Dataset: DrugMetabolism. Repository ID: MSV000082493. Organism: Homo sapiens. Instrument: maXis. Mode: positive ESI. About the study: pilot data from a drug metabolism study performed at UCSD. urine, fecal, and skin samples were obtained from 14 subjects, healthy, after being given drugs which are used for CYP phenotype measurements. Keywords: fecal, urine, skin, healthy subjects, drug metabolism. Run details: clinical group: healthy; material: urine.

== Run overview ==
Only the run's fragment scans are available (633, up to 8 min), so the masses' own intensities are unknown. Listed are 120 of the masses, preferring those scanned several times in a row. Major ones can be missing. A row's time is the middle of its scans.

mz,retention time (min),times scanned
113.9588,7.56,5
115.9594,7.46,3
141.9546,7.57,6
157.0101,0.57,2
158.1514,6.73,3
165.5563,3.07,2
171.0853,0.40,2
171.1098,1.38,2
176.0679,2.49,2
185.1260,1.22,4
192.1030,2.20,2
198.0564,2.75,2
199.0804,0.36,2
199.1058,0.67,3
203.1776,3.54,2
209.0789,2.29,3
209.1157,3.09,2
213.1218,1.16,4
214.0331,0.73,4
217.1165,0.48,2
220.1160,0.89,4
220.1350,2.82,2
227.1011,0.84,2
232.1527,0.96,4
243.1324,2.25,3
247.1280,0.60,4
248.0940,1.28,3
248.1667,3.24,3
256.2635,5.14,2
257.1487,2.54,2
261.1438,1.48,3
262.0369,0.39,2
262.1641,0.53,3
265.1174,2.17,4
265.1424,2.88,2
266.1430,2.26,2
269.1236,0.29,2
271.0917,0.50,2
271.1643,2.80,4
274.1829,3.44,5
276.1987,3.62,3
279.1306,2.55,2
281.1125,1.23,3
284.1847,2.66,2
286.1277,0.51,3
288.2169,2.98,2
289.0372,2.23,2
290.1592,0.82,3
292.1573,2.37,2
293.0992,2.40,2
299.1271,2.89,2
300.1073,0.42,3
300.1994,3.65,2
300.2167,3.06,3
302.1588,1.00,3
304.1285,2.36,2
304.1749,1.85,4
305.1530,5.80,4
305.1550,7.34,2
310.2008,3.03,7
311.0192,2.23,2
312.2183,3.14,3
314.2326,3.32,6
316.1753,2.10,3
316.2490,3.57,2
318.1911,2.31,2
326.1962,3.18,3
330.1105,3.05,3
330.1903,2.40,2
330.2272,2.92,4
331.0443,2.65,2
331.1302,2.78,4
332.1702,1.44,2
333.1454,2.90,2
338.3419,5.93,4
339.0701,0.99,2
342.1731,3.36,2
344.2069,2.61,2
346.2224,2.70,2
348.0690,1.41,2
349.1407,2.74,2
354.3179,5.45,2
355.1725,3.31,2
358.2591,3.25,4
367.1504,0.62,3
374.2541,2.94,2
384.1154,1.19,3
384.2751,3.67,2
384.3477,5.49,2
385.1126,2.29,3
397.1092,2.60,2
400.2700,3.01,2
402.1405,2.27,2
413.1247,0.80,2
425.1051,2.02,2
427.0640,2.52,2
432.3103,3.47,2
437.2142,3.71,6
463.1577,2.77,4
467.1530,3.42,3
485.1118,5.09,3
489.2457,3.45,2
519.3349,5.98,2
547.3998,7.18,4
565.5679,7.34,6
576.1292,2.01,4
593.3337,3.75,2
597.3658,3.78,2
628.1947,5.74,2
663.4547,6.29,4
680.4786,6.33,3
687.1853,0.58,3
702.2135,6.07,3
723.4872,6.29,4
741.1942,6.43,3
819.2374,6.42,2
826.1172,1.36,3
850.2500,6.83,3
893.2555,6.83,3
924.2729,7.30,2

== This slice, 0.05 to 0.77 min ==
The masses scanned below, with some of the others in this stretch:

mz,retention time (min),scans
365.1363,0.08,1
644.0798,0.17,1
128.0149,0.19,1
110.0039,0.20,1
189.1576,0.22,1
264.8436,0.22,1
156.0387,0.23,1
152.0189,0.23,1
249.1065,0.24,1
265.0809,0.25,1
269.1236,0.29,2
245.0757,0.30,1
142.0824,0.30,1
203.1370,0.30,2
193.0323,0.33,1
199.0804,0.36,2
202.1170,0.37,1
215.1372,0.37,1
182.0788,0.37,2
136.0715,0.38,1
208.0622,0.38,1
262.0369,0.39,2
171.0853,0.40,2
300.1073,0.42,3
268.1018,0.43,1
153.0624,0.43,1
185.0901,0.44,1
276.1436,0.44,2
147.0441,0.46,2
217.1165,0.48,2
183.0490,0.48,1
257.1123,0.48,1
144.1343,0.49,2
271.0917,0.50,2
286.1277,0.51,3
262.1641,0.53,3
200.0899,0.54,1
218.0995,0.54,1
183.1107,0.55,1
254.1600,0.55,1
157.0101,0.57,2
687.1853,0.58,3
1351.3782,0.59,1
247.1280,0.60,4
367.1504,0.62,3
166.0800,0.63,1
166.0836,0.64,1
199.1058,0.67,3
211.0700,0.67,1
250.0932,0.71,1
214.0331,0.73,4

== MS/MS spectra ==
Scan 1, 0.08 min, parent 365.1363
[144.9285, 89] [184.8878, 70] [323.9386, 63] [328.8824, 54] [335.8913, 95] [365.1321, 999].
Composition C20H22NaO5+; not identified further. Another ion of the same compound would help confirm this.

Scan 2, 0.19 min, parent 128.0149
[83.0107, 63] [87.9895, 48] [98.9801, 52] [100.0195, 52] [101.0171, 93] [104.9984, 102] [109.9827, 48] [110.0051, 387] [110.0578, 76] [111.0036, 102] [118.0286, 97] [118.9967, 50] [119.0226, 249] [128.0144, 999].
Best ion formula, uncertain: C5H6NOS+. A better scan would help confirm this.

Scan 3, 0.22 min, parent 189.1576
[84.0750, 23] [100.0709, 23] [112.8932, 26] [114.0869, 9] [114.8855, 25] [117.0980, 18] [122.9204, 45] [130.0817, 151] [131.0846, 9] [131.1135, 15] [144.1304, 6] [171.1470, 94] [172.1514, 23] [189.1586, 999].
Best ion formula, uncertain: C9H21N2O2+.

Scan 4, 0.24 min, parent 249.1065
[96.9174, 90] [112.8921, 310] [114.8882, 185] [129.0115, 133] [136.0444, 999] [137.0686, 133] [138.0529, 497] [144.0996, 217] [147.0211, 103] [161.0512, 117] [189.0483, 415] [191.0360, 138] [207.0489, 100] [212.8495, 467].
Best ion formula, uncertain: C8H14N6NaO2+. A better scan would help confirm this. Much of the strong signal is not assigned to this ion.

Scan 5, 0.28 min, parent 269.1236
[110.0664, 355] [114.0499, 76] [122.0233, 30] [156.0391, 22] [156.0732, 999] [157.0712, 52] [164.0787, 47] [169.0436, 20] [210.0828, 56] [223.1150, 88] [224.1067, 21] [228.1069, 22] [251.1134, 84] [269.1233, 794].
Best ion formula, uncertain: C11H17N4O4+. A better scan would help confirm this. Much of the strong signal is not assigned to this ion.

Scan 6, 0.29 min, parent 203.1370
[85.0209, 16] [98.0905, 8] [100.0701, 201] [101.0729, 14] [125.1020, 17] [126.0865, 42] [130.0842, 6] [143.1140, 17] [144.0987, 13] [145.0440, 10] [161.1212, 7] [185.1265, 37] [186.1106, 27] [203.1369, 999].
Ion C9H19N2O3+, likely [M+H]+ of C9H18N2O3; structure open.

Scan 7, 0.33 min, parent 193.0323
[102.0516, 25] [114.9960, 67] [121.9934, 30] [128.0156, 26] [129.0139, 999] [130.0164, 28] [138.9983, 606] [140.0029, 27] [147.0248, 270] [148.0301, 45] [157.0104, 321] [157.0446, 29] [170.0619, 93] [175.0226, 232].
Composition C6H9O7+; not identified further. A better scan would help confirm this.

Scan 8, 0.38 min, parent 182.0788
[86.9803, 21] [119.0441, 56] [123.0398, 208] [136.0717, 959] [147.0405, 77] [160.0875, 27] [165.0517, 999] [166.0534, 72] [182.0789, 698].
Best ion formula, uncertain: C7H13NNaO3+. A better scan would help confirm this.
Peaks: 123.0398 C5H8NaO2+ (loss of C2H5NO) | 136.0717 C6H11NNaO+ (loss of CH2O2) | 165.0517 C7H10NaO3+ (loss of NH3) | 182.0789 C7H13NNaO3+ (precursor)

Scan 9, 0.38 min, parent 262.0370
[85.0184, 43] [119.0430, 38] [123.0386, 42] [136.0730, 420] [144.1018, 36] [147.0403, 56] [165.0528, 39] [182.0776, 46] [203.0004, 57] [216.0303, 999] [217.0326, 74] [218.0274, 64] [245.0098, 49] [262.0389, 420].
[M+H]+ of C9H11NO6S, probably tyrosine O-sulfate, NC(Cc1ccc(OS(=O)(=O)O)cc1)C(=O)O. Likely class: Carboxylic acids and derivatives.
Peaks: 203.0004 C7H7O5S+ (loss of C2H5NO) | 216.0303 C8H10NO4S+ (loss of CH2O2) | 245.0098 C9H9O6S+ (loss of NH3) | 262.0389 C9H12NO6S+ (precursor)
Possible structures for C9H11NO6S [M+H]+ (probability): tyrosine O-sulfate, NC(Cc1ccc(OS(=O)(=O)O)cc1)C(=O)O (0.72) | something else (0.28)

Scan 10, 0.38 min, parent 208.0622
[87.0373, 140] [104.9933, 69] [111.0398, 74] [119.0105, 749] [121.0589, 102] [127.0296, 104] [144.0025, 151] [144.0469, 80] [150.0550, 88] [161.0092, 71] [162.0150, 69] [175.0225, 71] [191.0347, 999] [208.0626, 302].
Composition C7H14NO4S+; not identified further. A better scan would help confirm this.

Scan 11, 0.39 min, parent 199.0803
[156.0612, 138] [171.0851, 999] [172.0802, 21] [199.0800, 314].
Ion C7H11N4O3+, likely [M+H]+ of C7H10N4O3; structure open. A better scan would help confirm this.
Peaks: 171.0851 C6H11N4O2+ (loss of CO) | 199.0800 C7H11N4O3+ (precursor)

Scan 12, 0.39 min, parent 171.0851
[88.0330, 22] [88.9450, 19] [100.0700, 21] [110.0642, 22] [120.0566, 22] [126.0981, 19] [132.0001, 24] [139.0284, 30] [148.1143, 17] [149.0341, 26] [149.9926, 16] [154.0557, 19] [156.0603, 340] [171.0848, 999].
Ranked ion formulas (unconfirmed): C9H15OS+, score 0.08.

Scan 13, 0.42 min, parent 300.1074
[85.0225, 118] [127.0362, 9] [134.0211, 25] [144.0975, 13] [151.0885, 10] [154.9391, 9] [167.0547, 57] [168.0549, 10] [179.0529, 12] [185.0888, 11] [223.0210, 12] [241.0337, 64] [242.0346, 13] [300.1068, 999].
Best ion formula, uncertain: C13H18NO7+. A better scan would help confirm this.
Peaks: 167.0547 C5H11O6+ (loss of C8H7NO) | 179.0529 C6H11O6+ (loss of C7H7NO) | 223.0210 C10H7O6+ | 241.0337 C10H9O7+ (loss of C3H9N) | 300.1068 C13H18NO7+ (precursor)

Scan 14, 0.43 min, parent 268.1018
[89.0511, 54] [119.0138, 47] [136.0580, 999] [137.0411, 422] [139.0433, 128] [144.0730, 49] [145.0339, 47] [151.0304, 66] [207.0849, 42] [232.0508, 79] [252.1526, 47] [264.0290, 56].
[M+H]+ of C10H13N5O4, probably Adenosine, Nc1ncnc2c1ncn2C1OC(CO)C(O)C1O. A better scan would help confirm this.
Peaks: 207.0849 C9H11N4O2+ (loss of CH3NO2)
Possible structures for C10H13N5O4 [M+H]+ (probability): Adenosine, Nc1ncnc2c1ncn2C1OC(CO)C(O)C1O (0.75) | something else (0.25)

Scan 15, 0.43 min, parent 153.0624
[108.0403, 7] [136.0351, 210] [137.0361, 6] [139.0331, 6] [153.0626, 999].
Best ion formula, uncertain: C5H10N2NaO2+. A better scan would help confirm this.
Peaks: 136.0351 C5H7NNaO2+ (loss of NH3) | 153.0626 C5H10N2NaO2+ (precursor)

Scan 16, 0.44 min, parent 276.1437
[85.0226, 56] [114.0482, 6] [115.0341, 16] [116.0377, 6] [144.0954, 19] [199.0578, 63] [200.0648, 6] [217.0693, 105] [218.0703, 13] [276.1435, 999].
Best ion formula, uncertain: C12H22NO6+. Likely class: Fatty Acyls.
Peaks: 199.0578 C9H11O5+ | 217.0693 C9H13O6+ (loss of C3H9N) | 276.1435 C12H22NO6+ (precursor)

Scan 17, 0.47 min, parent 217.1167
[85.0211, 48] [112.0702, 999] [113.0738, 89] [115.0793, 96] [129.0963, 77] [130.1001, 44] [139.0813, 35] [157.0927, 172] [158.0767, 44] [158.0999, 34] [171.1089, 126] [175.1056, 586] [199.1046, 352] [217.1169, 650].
Composition C9H17N2O4+; not identified further. A better scan would help confirm this.

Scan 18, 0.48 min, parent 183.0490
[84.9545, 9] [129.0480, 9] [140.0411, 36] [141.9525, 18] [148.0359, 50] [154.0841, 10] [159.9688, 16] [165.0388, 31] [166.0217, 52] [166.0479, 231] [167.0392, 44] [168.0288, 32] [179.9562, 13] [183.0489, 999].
Ion C6H7N4O3+, likely [M+H]+ of C6H6N4O3; structure open. A better scan would help confirm this.
Peaks: 165.0388 C6H5N4O2+ (loss of H2O) | 183.0489 C6H7N4O3+ (precursor)
Possible structures for C6H6N4O3 [M+H]+ (probability): 7-Methyluric acid, Cn1c(=O)[nH]c2[nH]c(=O)[nH]c(=O)c21 (0.34) | 3-methyl-4,9-dihydropurine-2,6,8-trione, CN1C(=O)NC(=O)C2=NC(=O)NC21 (0.10) | 5-methyl-3,7-dihydropurine-2,6,8-trione, CC12NC(=O)N=C1NC(=O)NC2=O (0.05) | 9-Methyluric acid, Cn1c(=O)[nH]c2c(=O)[nH]c(=O)[nH]c21 (0.03) | something else (0.48)

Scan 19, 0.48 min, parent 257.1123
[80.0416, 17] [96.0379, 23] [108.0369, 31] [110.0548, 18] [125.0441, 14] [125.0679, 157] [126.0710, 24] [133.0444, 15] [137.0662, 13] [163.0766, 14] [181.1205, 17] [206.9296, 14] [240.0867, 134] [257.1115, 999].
Best ion formula, uncertain: C11H17N2O5+. A better scan would help confirm this.

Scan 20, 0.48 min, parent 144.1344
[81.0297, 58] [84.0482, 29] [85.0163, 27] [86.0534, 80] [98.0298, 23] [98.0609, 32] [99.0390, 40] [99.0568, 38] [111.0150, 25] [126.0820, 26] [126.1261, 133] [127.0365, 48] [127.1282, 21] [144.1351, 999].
No annotation.

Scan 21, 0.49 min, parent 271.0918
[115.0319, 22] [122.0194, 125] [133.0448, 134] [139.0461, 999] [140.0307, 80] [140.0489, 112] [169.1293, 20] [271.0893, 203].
Ion C11H15N2O6+, likely [M+H]+ of C11H14N2O6; structure open.
Possible structures for C11H14N2O6 [M+H]+ (probability): 1 Beta-ribofuranosylpyridin-4-one 3-carboxamide, NC(=O)c1cn(C2OC(CO)C(O)C2O)ccc1=O (0.14) | NC(=O)c1cccn(C2OC(CO)C(O)C2O)c1=O (0.06) | something else (0.80)

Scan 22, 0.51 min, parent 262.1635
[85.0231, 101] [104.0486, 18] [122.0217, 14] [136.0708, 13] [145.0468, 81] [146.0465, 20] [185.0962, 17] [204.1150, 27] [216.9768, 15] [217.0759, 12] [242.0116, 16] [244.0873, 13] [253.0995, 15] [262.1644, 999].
Best ion formula, uncertain: C12H24NO5+. A better scan would help confirm this.

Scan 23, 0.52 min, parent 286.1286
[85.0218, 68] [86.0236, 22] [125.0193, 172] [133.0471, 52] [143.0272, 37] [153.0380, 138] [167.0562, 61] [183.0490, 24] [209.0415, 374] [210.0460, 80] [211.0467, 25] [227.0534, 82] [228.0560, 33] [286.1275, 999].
Ion C13H20NO6+, likely [M+H]+ of C13H19NO6; structure open. A better scan would help confirm this.
Peaks: 153.0380 C4H9O6+ (loss of C9H11N) | 209.0415 C10H9O5+ | 227.0534 C10H11O6+ (loss of C3H9N) | 286.1275 C13H20NO6+ (precursor)
Possible structures for C13H19NO6 [M+H]+ (probability): 5-hydroxymethyl-2-furoylcarnitine, C[N+](C)(C)CC(CC(=O)[O-])OC(=O)c1ccc(CO)o1 (0.46) | C=C(C(=C)C(=O)OC(CC(=O)[O-])C[N+](C)(C)C)C(=O)O (0.06) | something else (0.48)

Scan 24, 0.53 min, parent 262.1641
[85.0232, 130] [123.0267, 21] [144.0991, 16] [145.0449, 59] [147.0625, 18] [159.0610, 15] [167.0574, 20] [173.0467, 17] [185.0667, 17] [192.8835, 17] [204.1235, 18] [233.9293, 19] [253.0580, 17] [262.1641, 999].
Composition C12H24NO5+; not identified further. A better scan would help confirm this.

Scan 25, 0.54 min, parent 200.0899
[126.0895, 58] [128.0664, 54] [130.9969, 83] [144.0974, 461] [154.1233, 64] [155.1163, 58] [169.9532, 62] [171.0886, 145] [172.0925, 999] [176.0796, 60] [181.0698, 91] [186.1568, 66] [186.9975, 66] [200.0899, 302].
Composition C9H14NO4+; not identified further. A better scan would help confirm this.

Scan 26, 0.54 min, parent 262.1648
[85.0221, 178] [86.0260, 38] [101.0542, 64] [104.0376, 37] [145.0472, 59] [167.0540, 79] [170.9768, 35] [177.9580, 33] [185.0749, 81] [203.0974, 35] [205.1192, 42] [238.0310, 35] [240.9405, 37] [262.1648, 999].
Composition C12H24NO5+; not identified further. A better scan would help confirm this.

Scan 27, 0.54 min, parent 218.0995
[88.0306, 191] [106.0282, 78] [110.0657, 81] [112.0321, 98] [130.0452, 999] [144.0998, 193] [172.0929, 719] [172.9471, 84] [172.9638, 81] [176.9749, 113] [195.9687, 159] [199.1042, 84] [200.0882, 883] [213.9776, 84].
Neutral losses: H2O to 200.0882, CH2O2 to 172.0929, C2H2O3 to 144.0998.

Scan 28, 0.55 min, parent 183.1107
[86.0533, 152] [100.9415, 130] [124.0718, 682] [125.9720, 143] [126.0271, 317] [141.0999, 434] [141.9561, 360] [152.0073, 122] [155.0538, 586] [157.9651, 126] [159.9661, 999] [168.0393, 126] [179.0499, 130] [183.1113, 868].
Composition C9H15N2O2+; not identified further. A better scan would help confirm this.

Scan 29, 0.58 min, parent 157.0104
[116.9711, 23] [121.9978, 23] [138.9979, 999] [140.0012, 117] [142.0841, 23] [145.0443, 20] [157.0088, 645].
[M+Na]+ of C4H6O5; best candidate, uncertain: Malic acid, O=C(O)CC(O)C(=O)O.
Peaks: 138.9979 C4H4NaO4+ (loss of H2O) | 157.0088 C4H6NaO5+ (precursor)

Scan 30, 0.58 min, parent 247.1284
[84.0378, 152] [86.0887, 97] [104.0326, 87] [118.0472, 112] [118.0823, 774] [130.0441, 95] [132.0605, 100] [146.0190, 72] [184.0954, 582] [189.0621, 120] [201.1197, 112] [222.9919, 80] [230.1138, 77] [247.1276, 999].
Best ion formula, uncertain: C10H19N2O5+. A better scan would help confirm this.

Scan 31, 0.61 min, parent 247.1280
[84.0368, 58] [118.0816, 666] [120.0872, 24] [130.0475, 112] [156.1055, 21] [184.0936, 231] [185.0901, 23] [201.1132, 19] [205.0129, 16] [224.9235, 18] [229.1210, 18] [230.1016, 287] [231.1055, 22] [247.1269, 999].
Composition C10H19N2O5+; not identified further. A better scan would help confirm this.

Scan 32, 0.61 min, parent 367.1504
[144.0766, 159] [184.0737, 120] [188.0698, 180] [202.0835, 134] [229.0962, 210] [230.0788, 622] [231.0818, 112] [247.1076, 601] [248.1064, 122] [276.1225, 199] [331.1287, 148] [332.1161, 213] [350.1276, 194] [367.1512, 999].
[M+H]+ of C17H22N2O7; probably 1-beta-D-Glucopyranosyl-L-tryptophan, NC(Cc1cn(C2OC(CO)C(O)C(O)C2O)c2ccccc12)C(=O)O or a near isomer.
Peaks: 188.0698 C11H10NO2+ (loss of C6H13NO5) | 229.0962 C13H13N2O2+ (loss of C4H10O5) | 230.0788 C13H12NO3+ (loss of C4H11NO4) | 247.1076 C13H15N2O3+ (loss of C4H8O4) | 276.1225 C15H18NO4+ (loss of C2H5NO3) | 331.1287 C17H19N2O5+ (loss of 2 H2O) | 367.1512 C17H23N2O7+ (precursor)

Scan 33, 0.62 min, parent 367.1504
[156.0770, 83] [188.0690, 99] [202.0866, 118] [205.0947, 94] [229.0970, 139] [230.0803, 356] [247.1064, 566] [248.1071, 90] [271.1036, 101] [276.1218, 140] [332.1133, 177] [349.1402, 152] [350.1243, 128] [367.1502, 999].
[M+H]+ of C17H22N2O7; best candidate, uncertain: Tryptophan 2-C-mannoside, NC(Cc1c(C2OC(CO)C(O)C(O)C2O)[nH]c2ccccc12)C(=O)O. Likely class: Indoles and derivatives.
Peaks: 188.0690 C11H10NO2+ (loss of C6H13NO5) | 202.0866 C12H12NO2+ (loss of C5H11NO5) | 205.0947 C11H13N2O2+ (loss of C6H10O5) | 229.0970 C13H13N2O2+ (loss of C4H10O5) | 230.0803 C13H12NO3+ (loss of C4H11NO4) | 247.1064 C13H15N2O3+ (loss of C4H8O4) | 276.1218 C15H18NO4+ (loss of C2H5NO3) | 332.1133 C17H18NO6+ (loss of H2O + NH3) | 349.1402 C17H21N2O6+ (loss of H2O) | 350.1243 C17H20NO7+ (loss of NH3) | 367.1502 C17H23N2O7+ (precursor)
Possible structures for C17H22N2O7 [M+H]+ (probability): Tryptophan 2-C-mannoside, NC(Cc1c(C2OC(CO)C(O)C(O)C2O)[nH]c2ccccc12)C(=O)O (0.56) | 1-beta-D-Glucopyranosyl-L-tryptophan, NC(Cc1cn(C2OC(CO)C(O)C(O)C2O)c2ccccc12)C(=O)O (0.05) | O=C(O)C1Cc2c([nH]c3ccccc23)C(C(O)C(O)C(O)C(O)CO)N1 (0.05) | something else (0.34)

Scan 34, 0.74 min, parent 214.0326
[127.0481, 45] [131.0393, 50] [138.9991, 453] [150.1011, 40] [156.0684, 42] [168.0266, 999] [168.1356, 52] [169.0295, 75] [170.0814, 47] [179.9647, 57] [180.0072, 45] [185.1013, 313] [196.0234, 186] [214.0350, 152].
Neutral losses: CH2O2 to 168.0266, C2H5NO2 to 138.9991.

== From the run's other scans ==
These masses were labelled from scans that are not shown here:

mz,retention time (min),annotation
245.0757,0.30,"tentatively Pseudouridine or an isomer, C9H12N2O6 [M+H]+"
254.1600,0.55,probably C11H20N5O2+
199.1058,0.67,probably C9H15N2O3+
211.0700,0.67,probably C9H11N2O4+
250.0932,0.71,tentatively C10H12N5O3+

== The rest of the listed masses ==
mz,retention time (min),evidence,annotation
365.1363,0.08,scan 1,probably C20H22NaO5+
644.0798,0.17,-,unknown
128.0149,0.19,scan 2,tentatively C5H6NOS+
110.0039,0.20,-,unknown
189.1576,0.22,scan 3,tentatively C9H21N2O2+
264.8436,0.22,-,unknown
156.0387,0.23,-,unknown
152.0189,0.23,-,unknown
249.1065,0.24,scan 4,tentatively C8H14N6NaO2+ (the spectrum may be mixed)
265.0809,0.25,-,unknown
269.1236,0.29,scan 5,tentatively C11H17N4O4+ (the spectrum may be mixed)
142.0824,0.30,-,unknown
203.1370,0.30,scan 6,probably C9H18N2O3 [M+H]+
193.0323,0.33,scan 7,probably C6H9O7+
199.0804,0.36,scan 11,probably C7H10N4O3 [M+H]+
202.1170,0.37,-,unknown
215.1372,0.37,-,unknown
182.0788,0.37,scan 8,tentatively C7H13NNaO3+
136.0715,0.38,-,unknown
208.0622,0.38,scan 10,probably C7H14NO4S+
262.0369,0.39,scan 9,"likely tyrosine O-sulfate, C9H11NO6S [M+H]+"
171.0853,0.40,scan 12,unknown
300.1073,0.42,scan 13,tentatively C13H18NO7+
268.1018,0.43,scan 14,"likely Adenosine, C10H13N5O4 [M+H]+"
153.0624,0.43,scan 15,tentatively C5H10N2NaO2+
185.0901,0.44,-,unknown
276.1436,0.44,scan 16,tentatively C12H22NO6+
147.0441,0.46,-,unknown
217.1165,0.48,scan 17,probably C9H17N2O4+
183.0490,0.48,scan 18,probably C6H6N4O3 [M+H]+
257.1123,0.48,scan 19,tentatively C11H17N2O5+
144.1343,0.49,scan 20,unknown
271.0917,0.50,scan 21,probably C11H14N2O6 [M+H]+
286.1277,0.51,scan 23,probably C13H19NO6 [M+H]+
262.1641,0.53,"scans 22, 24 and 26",tentatively C12H24NO5+
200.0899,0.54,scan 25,probably C9H14NO4+
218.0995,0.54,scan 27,unknown
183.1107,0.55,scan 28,probably C9H15N2O2+
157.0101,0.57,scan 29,"tentatively Malic acid, C4H6O5 [M+Na]+"
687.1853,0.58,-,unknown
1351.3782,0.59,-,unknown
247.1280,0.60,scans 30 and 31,tentatively C10H19N2O5+
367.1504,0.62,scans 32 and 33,"likely 1-beta-D-Glucopyranosyl-L-tryptophan or an isomer, C17H22N2O7 [M+H]+"
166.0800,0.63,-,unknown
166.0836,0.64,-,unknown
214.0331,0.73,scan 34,unknown